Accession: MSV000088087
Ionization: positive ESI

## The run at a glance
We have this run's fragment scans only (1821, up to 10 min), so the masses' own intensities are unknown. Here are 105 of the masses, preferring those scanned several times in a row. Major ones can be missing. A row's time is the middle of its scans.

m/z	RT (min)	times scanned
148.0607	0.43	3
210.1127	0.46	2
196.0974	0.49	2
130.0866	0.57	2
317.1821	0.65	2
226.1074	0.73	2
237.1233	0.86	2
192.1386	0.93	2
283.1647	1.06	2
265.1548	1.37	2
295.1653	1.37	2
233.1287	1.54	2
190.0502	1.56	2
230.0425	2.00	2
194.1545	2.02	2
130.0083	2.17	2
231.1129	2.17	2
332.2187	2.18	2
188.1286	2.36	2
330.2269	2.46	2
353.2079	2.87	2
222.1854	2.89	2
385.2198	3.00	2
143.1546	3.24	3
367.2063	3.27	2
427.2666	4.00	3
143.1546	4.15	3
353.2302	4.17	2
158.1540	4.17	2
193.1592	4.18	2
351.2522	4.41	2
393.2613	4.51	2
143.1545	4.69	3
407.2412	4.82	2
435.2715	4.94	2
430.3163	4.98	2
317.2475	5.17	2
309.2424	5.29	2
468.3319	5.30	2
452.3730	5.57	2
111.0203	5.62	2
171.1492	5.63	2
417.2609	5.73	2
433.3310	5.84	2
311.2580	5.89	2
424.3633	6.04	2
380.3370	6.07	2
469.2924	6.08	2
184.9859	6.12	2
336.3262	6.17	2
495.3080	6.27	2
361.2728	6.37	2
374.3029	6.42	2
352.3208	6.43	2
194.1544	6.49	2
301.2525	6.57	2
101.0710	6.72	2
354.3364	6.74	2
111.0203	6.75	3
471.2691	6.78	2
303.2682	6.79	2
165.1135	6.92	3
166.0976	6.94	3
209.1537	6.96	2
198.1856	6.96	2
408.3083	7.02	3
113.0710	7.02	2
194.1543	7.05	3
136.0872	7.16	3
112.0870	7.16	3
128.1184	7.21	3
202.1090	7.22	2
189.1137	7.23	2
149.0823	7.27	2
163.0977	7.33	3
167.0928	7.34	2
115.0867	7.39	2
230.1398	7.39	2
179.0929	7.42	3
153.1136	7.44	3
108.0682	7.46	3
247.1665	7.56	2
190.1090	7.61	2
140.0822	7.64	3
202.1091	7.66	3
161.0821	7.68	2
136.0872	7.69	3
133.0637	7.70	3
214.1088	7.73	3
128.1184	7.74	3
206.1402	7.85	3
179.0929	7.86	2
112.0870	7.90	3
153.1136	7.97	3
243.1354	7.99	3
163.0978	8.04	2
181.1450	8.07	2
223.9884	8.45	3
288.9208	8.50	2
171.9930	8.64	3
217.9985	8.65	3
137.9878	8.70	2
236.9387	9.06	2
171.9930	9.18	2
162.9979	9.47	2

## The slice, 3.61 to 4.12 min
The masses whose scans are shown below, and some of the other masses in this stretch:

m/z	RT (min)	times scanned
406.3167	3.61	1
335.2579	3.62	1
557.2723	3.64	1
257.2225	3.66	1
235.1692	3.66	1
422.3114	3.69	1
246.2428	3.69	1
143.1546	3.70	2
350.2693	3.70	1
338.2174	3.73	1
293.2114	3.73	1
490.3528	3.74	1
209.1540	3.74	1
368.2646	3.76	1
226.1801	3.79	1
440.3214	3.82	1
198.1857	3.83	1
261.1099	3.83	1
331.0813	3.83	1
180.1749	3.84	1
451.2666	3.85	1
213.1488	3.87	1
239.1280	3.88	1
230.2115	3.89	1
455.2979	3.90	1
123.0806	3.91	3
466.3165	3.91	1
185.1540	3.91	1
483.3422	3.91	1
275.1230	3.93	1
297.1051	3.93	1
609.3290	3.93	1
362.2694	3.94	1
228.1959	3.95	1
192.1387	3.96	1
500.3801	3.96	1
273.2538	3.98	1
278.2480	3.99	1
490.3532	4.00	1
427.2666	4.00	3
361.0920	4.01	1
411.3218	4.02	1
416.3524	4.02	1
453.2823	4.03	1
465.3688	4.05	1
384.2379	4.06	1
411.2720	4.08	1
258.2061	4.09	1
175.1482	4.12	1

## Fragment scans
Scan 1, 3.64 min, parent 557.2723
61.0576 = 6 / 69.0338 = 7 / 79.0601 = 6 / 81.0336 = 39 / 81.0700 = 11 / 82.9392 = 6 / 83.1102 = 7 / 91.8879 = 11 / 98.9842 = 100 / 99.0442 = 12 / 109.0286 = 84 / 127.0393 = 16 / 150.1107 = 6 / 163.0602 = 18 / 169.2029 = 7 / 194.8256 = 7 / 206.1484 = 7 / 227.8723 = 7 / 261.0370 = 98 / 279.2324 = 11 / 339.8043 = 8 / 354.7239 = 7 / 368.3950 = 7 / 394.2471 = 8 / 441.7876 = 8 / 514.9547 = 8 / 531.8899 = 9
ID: Formula candidates: C24H46O12P+ 0.63; C29H42NaO9+ 0.16. The first would be C24H45O12P as [M+H]+. If C24H46O12P+: assigned ions: 279.2324 C18H31O2+, 261.0370 C6H14O9P+, 163.0602 C6H11O5+, 127.0393 C6H7O3+, 109.0286 C6H5O2+, 99.0442 C5H7O2+, 98.9842 H4O4P+, 81.0700 C6H9+, 81.0336 C5H5O+, 69.0338 C4H5O+.

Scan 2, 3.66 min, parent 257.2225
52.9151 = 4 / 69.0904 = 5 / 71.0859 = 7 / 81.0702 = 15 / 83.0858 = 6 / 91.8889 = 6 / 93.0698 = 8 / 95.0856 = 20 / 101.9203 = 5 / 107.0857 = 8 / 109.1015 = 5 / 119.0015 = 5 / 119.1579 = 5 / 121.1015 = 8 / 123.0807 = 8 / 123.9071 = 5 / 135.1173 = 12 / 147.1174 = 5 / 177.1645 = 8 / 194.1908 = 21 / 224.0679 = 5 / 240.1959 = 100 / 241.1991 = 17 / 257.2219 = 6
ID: Likely formula C14H28N2O2 ([M+H]+, ion C14H29N2O2+). Estimated probability 0.75. Class: Fatty Acyls.
Candidates, with the chance of each: tetradecanediamide, NC(=O)CCCCCCCCCCCCC(N)=O as [M+H]+, p=44%; 13-cyanotridecanoic acid, N#CCCCCCCCCCCCCC(=O)O as [M+NH4]+, p=7%; not listed, p=49%
Fragment ions: 71.0859 C5H11+; 81.0702 C6H9+; 83.0858 C6H11+; 93.0698 C7H9+; 95.0856 C7H11+; 107.0857 C8H11+; 109.1015 C8H13+; 121.1015 C9H13+; 123.0807 C8H11O+; 135.1173 C10H15+; 147.1174 C11H15+; 177.1645 C13H21+; 194.1908 C13H24N+ (CH5NO2 lost); 240.1959 C14H26NO2+ (NH3 lost); 257.2219 C14H29N2O2+ precursor

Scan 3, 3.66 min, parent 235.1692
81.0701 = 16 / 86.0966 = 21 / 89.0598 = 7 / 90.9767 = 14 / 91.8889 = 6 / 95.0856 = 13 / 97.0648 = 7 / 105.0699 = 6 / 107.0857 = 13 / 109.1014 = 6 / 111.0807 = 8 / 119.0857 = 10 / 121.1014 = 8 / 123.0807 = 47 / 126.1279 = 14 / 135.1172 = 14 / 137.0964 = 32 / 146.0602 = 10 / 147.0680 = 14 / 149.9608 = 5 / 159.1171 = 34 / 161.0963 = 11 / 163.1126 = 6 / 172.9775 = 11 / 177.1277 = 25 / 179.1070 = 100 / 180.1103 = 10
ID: Precursor loses C4H8 to 179.1070. By mass alone: 159.1171 C12H15+, 137.0964 C9H13O+, 135.1172 C10H15+, 126.1279 C8H16N+, 123.0807 C8H11O+, 121.1014 C9H13+, 119.0857 C9H11+, 111.0807 C7H11O+, 109.1014 C8H13+, 107.0857 C8H11+, 105.0699 C8H9+, 97.0648 C6H9O+, 95.0856 C7H11+, 89.0598 C4H9O2+, 86.0966 C5H12N+, 81.0701 C6H9+. Commonly read as 86.0966 (leucine or isoleucine immonium), though other structures fit.

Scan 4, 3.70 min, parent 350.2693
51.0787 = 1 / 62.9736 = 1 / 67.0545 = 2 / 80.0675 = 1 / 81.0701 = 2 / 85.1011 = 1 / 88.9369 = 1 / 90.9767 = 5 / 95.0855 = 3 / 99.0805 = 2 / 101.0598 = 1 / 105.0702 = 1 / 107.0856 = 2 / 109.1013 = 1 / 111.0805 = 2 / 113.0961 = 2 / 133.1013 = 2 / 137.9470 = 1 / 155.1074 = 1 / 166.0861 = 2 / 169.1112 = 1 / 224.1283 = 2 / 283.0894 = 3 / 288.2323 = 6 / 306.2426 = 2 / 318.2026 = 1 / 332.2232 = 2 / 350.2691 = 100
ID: Likely formula C21H35NO3 ([M+H]+, ion C21H36NO3+). Estimated probability 0.82.
Fragment ions: 67.0545 C5H7+; 81.0701 C6H9+; 85.1011 C6H13+; 95.0855 C7H11+; 99.0805 C6H11O+; 101.0598 C5H9O2+; 105.0702 C8H9+; 107.0856 C8H11+; 109.1013 C8H13+; 111.0805 C7H11O+; 113.0961 C7H13O+; 133.1013 C10H13+; 155.1074 C9H15O2+; 166.0861 C9H12NO2+; 224.1283 C12H18NO3+; 288.2323 C19H30NO+ (C2H6O2 lost); 306.2426 C19H32NO2+ (C2H4O lost); 350.2691 C21H36NO3+ precursor

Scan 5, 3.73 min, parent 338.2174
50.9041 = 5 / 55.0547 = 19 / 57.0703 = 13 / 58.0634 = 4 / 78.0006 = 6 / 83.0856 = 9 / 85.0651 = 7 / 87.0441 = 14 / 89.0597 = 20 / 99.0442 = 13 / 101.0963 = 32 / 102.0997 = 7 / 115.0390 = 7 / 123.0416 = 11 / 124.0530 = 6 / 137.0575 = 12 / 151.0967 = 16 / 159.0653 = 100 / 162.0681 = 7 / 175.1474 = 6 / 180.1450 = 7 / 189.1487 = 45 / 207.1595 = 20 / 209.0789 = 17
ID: Likely formula C15H28O7 ([M+NH4]+, ion C15H32NO7+). Estimated probability 0.93.
Candidates for C15H28O7 [M+NH4]+, with the chance of each: CCCCOCCOCCOCCOC(=O)CCCC(=O)O (in silico), p=7%; CCCCOCCOCCOCCOC(=O)C(C)OC(C)=O (in silico), p=4%; not listed, p=89%
Fragment ions: 55.0547 C4H7+; 57.0703 C4H9+; 83.0856 C6H11+; 85.0651 C5H9O+; 87.0441 C4H7O2+; 89.0597 C4H9O2+; 99.0442 C5H7O2+; 101.0963 C6H13O+; 115.0390 C5H7O3+; 151.0967 C6H15O4+; 159.0653 C7H11O4+; 175.1474 C13H19+; 189.1487 C10H21O3+; 207.1595 C10H23O4+

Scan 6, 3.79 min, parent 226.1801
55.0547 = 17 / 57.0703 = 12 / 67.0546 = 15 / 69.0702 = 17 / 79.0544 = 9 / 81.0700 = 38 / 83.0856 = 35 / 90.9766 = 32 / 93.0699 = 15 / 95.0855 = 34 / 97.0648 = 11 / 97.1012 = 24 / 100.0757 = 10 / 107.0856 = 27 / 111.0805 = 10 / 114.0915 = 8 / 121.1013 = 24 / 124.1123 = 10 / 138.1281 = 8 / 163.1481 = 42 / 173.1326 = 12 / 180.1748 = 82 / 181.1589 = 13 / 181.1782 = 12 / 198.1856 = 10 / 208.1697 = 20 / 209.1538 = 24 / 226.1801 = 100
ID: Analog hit: FA 13:1;O2 | [M+H-H2O]+ | delta -0.9840 | +HN -O. Ion formula C13H24NO2+. Likely change: O replaced by NH (such as acid to amide). The formula is firmer than the structure.
Fragment ions: 55.0547 C4H7+; 57.0703 C4H9+; 67.0546 C5H7+; 69.0702 C5H9+; 79.0544 C6H7+; 81.0700 C6H9+; 83.0856 C6H11+; 93.0699 C7H9+; 95.0855 C7H11+; 97.0648 C6H9O+; 97.1012 C7H13+; 100.0757 C5H10NO+; 107.0856 C8H11+; 111.0805 C7H11O+; 114.0915 C6H12NO+; 121.1013 C9H13+; 124.1123 C8H14N+; 138.1281 C9H16N+ (C4H8O2 lost); 163.1481 C12H19+ (CH5NO2 lost); 180.1748 C12H22N+ (CH2O2 lost); 181.1589 C12H21O+ (CH3NO lost); 226.1801 C13H24NO2+ precursor

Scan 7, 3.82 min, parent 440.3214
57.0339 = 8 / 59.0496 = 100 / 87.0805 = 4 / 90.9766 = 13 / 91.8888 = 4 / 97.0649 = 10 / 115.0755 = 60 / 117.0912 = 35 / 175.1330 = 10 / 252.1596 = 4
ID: Likely formula C21H42O8 ([M+NH4]+, ion C21H46NO8+). Estimated probability 0.98. Class: Organooxygen compounds.
Candidates for C21H42O8 [M+NH4]+, with the chance of each: CC(O)COC(C)COC(C)COC(C)COC(C)COC(C)COCC1CO1 (in silico), p=10%; CC(=O)COC(C)COC(C)COC(C)COC(C)COC(C)COC(C)CO (in silico), p=3%; not listed, p=87%
Fragment ions: 57.0339 C3H5O+; 59.0496 C3H7O+; 87.0805 C5H11O+; 97.0649 C6H9O+; 115.0755 C6H11O2+; 117.0912 C6H13O2+; 175.1330 C9H19O3+

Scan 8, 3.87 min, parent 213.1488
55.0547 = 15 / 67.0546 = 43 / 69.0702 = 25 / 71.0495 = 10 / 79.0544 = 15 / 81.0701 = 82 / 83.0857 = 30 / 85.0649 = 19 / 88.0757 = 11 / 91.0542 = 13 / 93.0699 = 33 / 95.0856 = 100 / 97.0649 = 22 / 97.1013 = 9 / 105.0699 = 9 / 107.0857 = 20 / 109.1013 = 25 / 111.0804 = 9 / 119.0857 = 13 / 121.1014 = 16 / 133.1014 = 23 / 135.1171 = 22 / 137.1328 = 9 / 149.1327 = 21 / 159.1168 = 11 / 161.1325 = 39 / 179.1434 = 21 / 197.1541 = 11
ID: Ion formula C12H21O3+; adduct and structure open. Estimated probability 1.00.
Fragment ions: 55.0547 C4H7+; 67.0546 C5H7+; 69.0702 C5H9+; 71.0495 C4H7O+; 79.0544 C6H7+; 81.0701 C6H9+; 83.0857 C6H11+; 85.0649 C5H9O+; 91.0542 C7H7+; 93.0699 C7H9+; 95.0856 C7H11+; 97.0649 C6H9O+; 97.1013 C7H13+; 105.0699 C8H9+; 107.0857 C8H11+; 109.1013 C8H13+; 111.0804 C7H11O+; 119.0857 C9H11+; 121.1014 C9H13+ (C3H8O3 lost); 133.1014 C10H13+; 135.1171 C10H15+ (C2H6O3 lost); 137.1328 C10H17+ (C2H4O3 lost); 149.1327 C11H17+ (CH2O2 + H2O lost); 159.1168 C12H15+ (3 H2O lost)

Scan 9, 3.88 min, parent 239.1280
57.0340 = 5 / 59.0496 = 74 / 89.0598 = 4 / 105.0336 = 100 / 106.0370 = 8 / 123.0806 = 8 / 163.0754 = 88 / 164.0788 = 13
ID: Likely formula C13H18O4 ([M+H]+, ion C13H19O4+). Estimated probability 0.96.
Candidates for C13H18O4 [M+H]+, with the chance of each: 2-[2-(2-methoxyethoxy)ethoxy]-1-phenylethanone, COCCOCCOCC(=O)c1ccccc1, p=14%; 1-(2-hydroxypropoxy)propan-2-yl benzoate, CC(O)COCC(C)OC(=O)c1ccccc1, p=9%; not listed, p=77%
Fragment ions: 57.0340 C3H5O+; 59.0496 C3H7O+; 89.0598 C4H9O2+; 105.0336 C7H5O+; 123.0806 C8H11O+; 163.0754 C10H11O2+ (C3H8O2 lost)

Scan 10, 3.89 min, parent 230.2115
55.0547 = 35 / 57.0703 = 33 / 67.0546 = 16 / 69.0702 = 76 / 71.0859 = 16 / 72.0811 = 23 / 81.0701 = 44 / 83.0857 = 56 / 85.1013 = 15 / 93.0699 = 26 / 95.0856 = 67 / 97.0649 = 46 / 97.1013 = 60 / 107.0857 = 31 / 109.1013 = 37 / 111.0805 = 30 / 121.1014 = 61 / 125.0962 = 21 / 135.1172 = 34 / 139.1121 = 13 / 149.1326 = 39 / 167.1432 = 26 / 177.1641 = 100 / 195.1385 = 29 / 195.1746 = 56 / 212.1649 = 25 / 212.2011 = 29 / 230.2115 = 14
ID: Ion formula C13H28NO2+; adduct and structure open. Estimated probability 0.99. Class: Fatty Acyls.
Fragment ions: 55.0547 C4H7+; 57.0703 C4H9+; 67.0546 C5H7+; 69.0702 C5H9+; 71.0859 C5H11+; 72.0811 C4H10N+; 81.0701 C6H9+; 83.0857 C6H11+; 85.1013 C6H13+; 93.0699 C7H9+; 95.0856 C7H11+; 97.0649 C6H9O+; 97.1013 C7H13+; 107.0857 C8H11+; 109.1013 C8H13+; 111.0805 C7H11O+; 121.1014 C9H13+; 125.0962 C8H13O+; 135.1172 C10H15+; 149.1326 C11H17+; 167.1432 C11H19O+; 177.1641 C13H21+ (2 H2O + NH3 lost); 195.1746 C13H23O+ (H2O + NH3 lost); 212.2011 C13H26NO+ (H2O lost); 230.2115 C13H28NO2+ precursor

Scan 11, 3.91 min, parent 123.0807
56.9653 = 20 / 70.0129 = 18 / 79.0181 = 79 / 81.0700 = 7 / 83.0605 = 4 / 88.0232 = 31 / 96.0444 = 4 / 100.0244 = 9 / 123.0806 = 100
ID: Likely formula C8H10O ([M+H]+, ion C8H11O+). Estimated probability 0.99.
Fragment ions: 79.0181 C5H3O+ (C3H8 lost); 81.0700 C6H9+ (C2H2O lost); 123.0806 C8H11O+ precursor

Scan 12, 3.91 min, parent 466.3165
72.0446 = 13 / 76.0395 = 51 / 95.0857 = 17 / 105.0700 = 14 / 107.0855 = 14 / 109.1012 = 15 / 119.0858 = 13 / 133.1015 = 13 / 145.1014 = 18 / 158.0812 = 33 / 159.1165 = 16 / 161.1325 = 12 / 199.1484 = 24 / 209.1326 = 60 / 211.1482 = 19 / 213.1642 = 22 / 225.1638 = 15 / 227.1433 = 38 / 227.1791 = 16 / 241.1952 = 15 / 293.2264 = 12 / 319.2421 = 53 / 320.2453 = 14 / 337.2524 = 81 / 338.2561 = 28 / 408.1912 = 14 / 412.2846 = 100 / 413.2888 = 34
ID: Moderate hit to glycocholic acid, CC(CCC(=O)NCC(=O)O)C1CCC2C3C(O)CC4CC(O)CCC4(C)C3CC(O)C12C; C26H43NO6 as [M+H]+. The formula is firmer than the structure. Belongs to Lipids and lipid-like molecules / Steroids and steroid derivatives.
Fragment ions: 76.0395 C2H6NO2+; 95.0857 C7H11+; 105.0700 C8H9+; 107.0855 C8H11+; 109.1012 C8H13+; 119.0858 C9H11+; 133.1015 C10H13+; 145.1014 C11H13+; 158.0812 C7H12NO3+; 159.1165 C12H15+; 161.1325 C12H17+; 199.1484 C15H19+; 209.1326 C16H17+; 211.1482 C16H19+; 213.1642 C16H21+; 225.1638 C17H21+; 227.1433 C16H19O+; 227.1791 C17H23+; 241.1952 C18H25+; 319.2421 C24H31+; 337.2524 C24H33O+; 412.2846 C26H38NO3+ (3 H2O lost)

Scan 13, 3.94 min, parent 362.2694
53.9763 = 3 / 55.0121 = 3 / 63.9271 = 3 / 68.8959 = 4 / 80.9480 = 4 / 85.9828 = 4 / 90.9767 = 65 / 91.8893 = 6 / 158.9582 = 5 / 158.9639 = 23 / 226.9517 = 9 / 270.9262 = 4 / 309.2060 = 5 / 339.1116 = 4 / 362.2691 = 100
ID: Best ion formula, uncertain: C22H36NO3+. This ion alone may not settle the call.

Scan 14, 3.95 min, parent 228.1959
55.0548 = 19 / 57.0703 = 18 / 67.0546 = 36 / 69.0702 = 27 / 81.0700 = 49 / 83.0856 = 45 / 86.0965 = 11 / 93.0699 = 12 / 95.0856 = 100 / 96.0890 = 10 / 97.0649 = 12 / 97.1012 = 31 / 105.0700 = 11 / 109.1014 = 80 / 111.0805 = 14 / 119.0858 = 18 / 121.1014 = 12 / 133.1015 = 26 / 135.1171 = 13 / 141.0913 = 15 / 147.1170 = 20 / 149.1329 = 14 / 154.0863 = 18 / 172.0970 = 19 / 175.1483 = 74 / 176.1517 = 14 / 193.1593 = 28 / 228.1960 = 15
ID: Ion formula C13H26NO2+; adduct and structure open. Estimated probability 1.00. Class: Fatty Acyls.
Fragment ions: 55.0548 C4H7+; 57.0703 C4H9+; 67.0546 C5H7+; 69.0702 C5H9+; 81.0700 C6H9+; 83.0856 C6H11+; 86.0965 C5H12N+; 93.0699 C7H9+; 95.0856 C7H11+; 97.0649 C6H9O+; 97.1012 C7H13+; 105.0700 C8H9+; 109.1014 C8H13+; 111.0805 C7H11O+; 119.0858 C9H11+; 121.1014 C9H13+; 133.1015 C10H13+; 135.1171 C10H15+; 141.0913 C8H13O2+ (C5H13N lost); 147.1170 C11H15+; 149.1329 C11H17+; 175.1483 C13H19+ (2 H2O + NH3 lost); 193.1593 C13H21O+ (H2O + NH3 lost); 228.1960 C13H26NO2+ precursor

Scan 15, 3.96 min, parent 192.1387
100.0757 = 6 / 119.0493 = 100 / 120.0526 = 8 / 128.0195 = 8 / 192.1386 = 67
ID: Ion formula C12H18NO+; adduct and structure open. Estimated probability 1.00. Class: Benzene and substituted derivatives.
Fragment ions: 100.0757 C5H10NO+ (C7H8 lost); 119.0493 C8H7O+ (C4H11N lost); 192.1386 C12H18NO+ precursor

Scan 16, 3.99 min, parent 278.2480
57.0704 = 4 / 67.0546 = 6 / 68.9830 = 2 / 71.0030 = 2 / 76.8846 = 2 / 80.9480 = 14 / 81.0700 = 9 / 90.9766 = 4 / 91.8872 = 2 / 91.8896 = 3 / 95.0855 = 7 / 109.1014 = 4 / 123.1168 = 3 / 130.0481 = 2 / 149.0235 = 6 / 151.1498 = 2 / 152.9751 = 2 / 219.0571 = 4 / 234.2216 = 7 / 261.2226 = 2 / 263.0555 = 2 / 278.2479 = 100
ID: Best ion formula, uncertain: C18H32NO+.

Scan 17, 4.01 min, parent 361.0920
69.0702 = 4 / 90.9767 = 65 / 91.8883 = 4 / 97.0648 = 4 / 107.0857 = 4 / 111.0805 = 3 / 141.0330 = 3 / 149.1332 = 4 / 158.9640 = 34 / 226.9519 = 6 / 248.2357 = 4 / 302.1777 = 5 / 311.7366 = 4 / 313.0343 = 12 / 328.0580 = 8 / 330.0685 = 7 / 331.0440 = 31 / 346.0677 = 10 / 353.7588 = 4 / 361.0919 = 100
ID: By mass alone: 111.0805 C7H11O+, 107.0857 C8H11+, 97.0648 C6H9O+, 69.0702 C5H9+.

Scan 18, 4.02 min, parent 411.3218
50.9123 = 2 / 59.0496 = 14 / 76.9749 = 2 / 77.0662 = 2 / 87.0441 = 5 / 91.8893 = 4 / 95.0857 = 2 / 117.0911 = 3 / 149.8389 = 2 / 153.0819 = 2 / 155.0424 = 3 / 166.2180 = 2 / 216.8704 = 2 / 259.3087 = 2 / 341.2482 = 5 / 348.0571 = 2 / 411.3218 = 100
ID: By mass alone: 117.0911 C6H13O2+, 95.0857 C7H11+, 87.0441 C4H7O2+, 59.0496 C3H7O+. Formula candidates: C23H43N2O4+ 0.16.

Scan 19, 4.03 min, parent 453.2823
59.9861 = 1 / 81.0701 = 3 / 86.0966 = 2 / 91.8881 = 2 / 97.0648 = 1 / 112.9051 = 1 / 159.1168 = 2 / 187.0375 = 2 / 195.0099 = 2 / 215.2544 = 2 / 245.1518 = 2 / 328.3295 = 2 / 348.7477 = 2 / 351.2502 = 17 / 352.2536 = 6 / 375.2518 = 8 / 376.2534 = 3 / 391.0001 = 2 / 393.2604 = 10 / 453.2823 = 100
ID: Likely formula C23H42O7 ([M+Na]+, ion C23H42NaO7+). Estimated probability 0.92.
Fragment ions: 81.0701 C6H9+; 97.0648 C6H9O+; 159.1168 C12H15+; 245.1518 C14H22NaO2+; 351.2502 C19H36NaO4+; 375.2518 C21H36NaO4+ (C2H6O3 lost); 393.2604 C21H38NaO5+ (C2H4O2 lost); 453.2823 C23H42NaO7+ precursor

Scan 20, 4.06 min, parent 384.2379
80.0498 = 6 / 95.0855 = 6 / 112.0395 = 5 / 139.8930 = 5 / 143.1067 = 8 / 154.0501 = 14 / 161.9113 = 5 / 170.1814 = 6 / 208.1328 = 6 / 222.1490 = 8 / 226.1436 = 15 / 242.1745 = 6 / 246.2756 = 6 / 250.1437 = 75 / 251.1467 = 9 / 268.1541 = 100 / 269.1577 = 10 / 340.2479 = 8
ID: Best ion formula, uncertain: C20H34NO6+. Estimated probability 0.77.
Fragment ions: 80.0498 C5H6N+; 95.0855 C7H11+; 112.0395 C5H6NO2+; 143.1067 C8H15O2+; 154.0501 C7H8NO3+; 208.1328 C12H18NO2+; 222.1490 C13H20NO2+; 226.1436 C12H20NO3+; 242.1745 C13H24NO3+; 250.1437 C14H20NO3+; 268.1541 C14H22NO4+; 340.2479 C19H34NO4+ (CO2 lost)

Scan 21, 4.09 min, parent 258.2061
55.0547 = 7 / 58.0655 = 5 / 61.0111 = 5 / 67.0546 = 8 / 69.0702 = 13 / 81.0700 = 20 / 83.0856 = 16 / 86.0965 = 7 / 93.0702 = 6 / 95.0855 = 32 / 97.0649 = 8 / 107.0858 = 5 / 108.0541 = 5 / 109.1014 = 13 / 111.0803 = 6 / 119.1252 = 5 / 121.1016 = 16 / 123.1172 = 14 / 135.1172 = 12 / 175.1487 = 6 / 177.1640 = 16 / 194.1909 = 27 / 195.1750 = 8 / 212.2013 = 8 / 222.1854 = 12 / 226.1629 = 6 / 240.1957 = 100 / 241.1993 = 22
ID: Likely formula C14H27NO3 ([M+H]+, ion C14H28NO3+). Estimated probability 0.97. Class: Fatty Acyls.
Candidates for C14H27NO3 [M+H]+, with the chance of each: 14-amino-14-oxotetradecanoic acid, NC(=O)CCCCCCCCCCCCC(=O)O (in silico), p=16%; not listed, p=84%
Fragment ions: 55.0547 C4H7+; 58.0655 C3H8N+; 67.0546 C5H7+; 69.0702 C5H9+; 81.0700 C6H9+; 83.0856 C6H11+; 86.0965 C5H12N+; 93.0702 C7H9+; 95.0855 C7H11+; 97.0649 C6H9O+; 107.0858 C8H11+; 109.1014 C8H13+; 111.0803 C7H11O+; 121.1016 C9H13+; 123.1172 C9H15+; 135.1172 C10H15+; 175.1487 C13H19+; 177.1640 C13H21+; 194.1909 C13H24N+ (CH2O2 + H2O lost); 195.1750 C13H23O+ (CH5NO2 lost); 212.2013 C13H26NO+ (CH2O2 lost); 222.1854 C14H24NO+ (2 H2O lost); 240.1957 C14H26NO2+ (H2O lost)

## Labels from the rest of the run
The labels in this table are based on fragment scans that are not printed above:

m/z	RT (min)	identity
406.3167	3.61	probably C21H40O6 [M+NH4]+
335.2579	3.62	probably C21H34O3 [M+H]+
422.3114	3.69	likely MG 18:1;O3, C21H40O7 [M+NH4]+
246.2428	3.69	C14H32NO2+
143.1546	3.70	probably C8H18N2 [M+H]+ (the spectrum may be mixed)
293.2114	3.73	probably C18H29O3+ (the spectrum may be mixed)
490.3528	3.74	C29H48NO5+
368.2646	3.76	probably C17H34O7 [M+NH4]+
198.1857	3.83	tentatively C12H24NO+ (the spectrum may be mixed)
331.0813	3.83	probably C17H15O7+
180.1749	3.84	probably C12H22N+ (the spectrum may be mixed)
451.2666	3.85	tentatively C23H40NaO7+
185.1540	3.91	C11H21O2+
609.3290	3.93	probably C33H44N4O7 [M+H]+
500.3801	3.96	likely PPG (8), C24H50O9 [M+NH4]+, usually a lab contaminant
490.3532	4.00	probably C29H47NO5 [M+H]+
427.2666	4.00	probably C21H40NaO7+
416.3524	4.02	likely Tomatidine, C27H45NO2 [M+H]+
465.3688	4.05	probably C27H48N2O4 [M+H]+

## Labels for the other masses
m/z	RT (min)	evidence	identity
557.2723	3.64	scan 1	not assigned
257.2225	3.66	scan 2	probably C14H28N2O2 [M+H]+
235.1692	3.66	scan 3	not assigned
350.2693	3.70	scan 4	probably C21H35NO3 [M+H]+
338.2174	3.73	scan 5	probably C15H28O7 [M+NH4]+
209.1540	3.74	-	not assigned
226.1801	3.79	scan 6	C13H24NO2+
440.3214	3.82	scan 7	probably C21H42O8 [M+NH4]+
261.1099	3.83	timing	probably [M+Na]+ of the molecule that gives 239.1280 (C13H18O4)
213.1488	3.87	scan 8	C12H21O3+
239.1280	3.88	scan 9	probably C13H18O4 [M+H]+
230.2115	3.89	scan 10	C13H28NO2+
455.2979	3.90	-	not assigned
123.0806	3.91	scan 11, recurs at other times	probably C8H10O [M+H]+ (perhaps background, or a peak's tail)
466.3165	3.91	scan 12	tentatively glycocholic acid or an isomer, C26H43NO6 [M+H]+
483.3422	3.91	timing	probably [M+NH4]+ of the molecule that gives 466.3165 (tentatively glycocholic acid or an isomer)
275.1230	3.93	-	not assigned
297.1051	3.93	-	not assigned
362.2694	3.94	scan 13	tentatively C22H36NO3+
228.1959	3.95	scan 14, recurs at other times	C13H26NO2+ (perhaps background, or a peak's tail)
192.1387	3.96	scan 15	C12H18NO+
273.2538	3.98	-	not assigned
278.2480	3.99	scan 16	tentatively C18H32NO+
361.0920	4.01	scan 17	not assigned
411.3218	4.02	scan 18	not assigned
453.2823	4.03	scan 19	probably C23H42O7 [M+Na]+
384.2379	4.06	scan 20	tentatively C20H34NO6+
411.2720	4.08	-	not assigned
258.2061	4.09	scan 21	probably C14H27NO3 [M+H]+
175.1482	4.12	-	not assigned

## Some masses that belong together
- At 3.88 min, 2 masses probably come from one molecule, C13H18O4: 239.1280 [M+H]+ and 261.1099 [M+Na]+.
- At 3.91 min, 2 masses probably come from one molecule, tentatively glycocholic acid or an isomer (C26H43NO6): 466.3165 [M+H]+ and 483.3422 [M+NH4]+.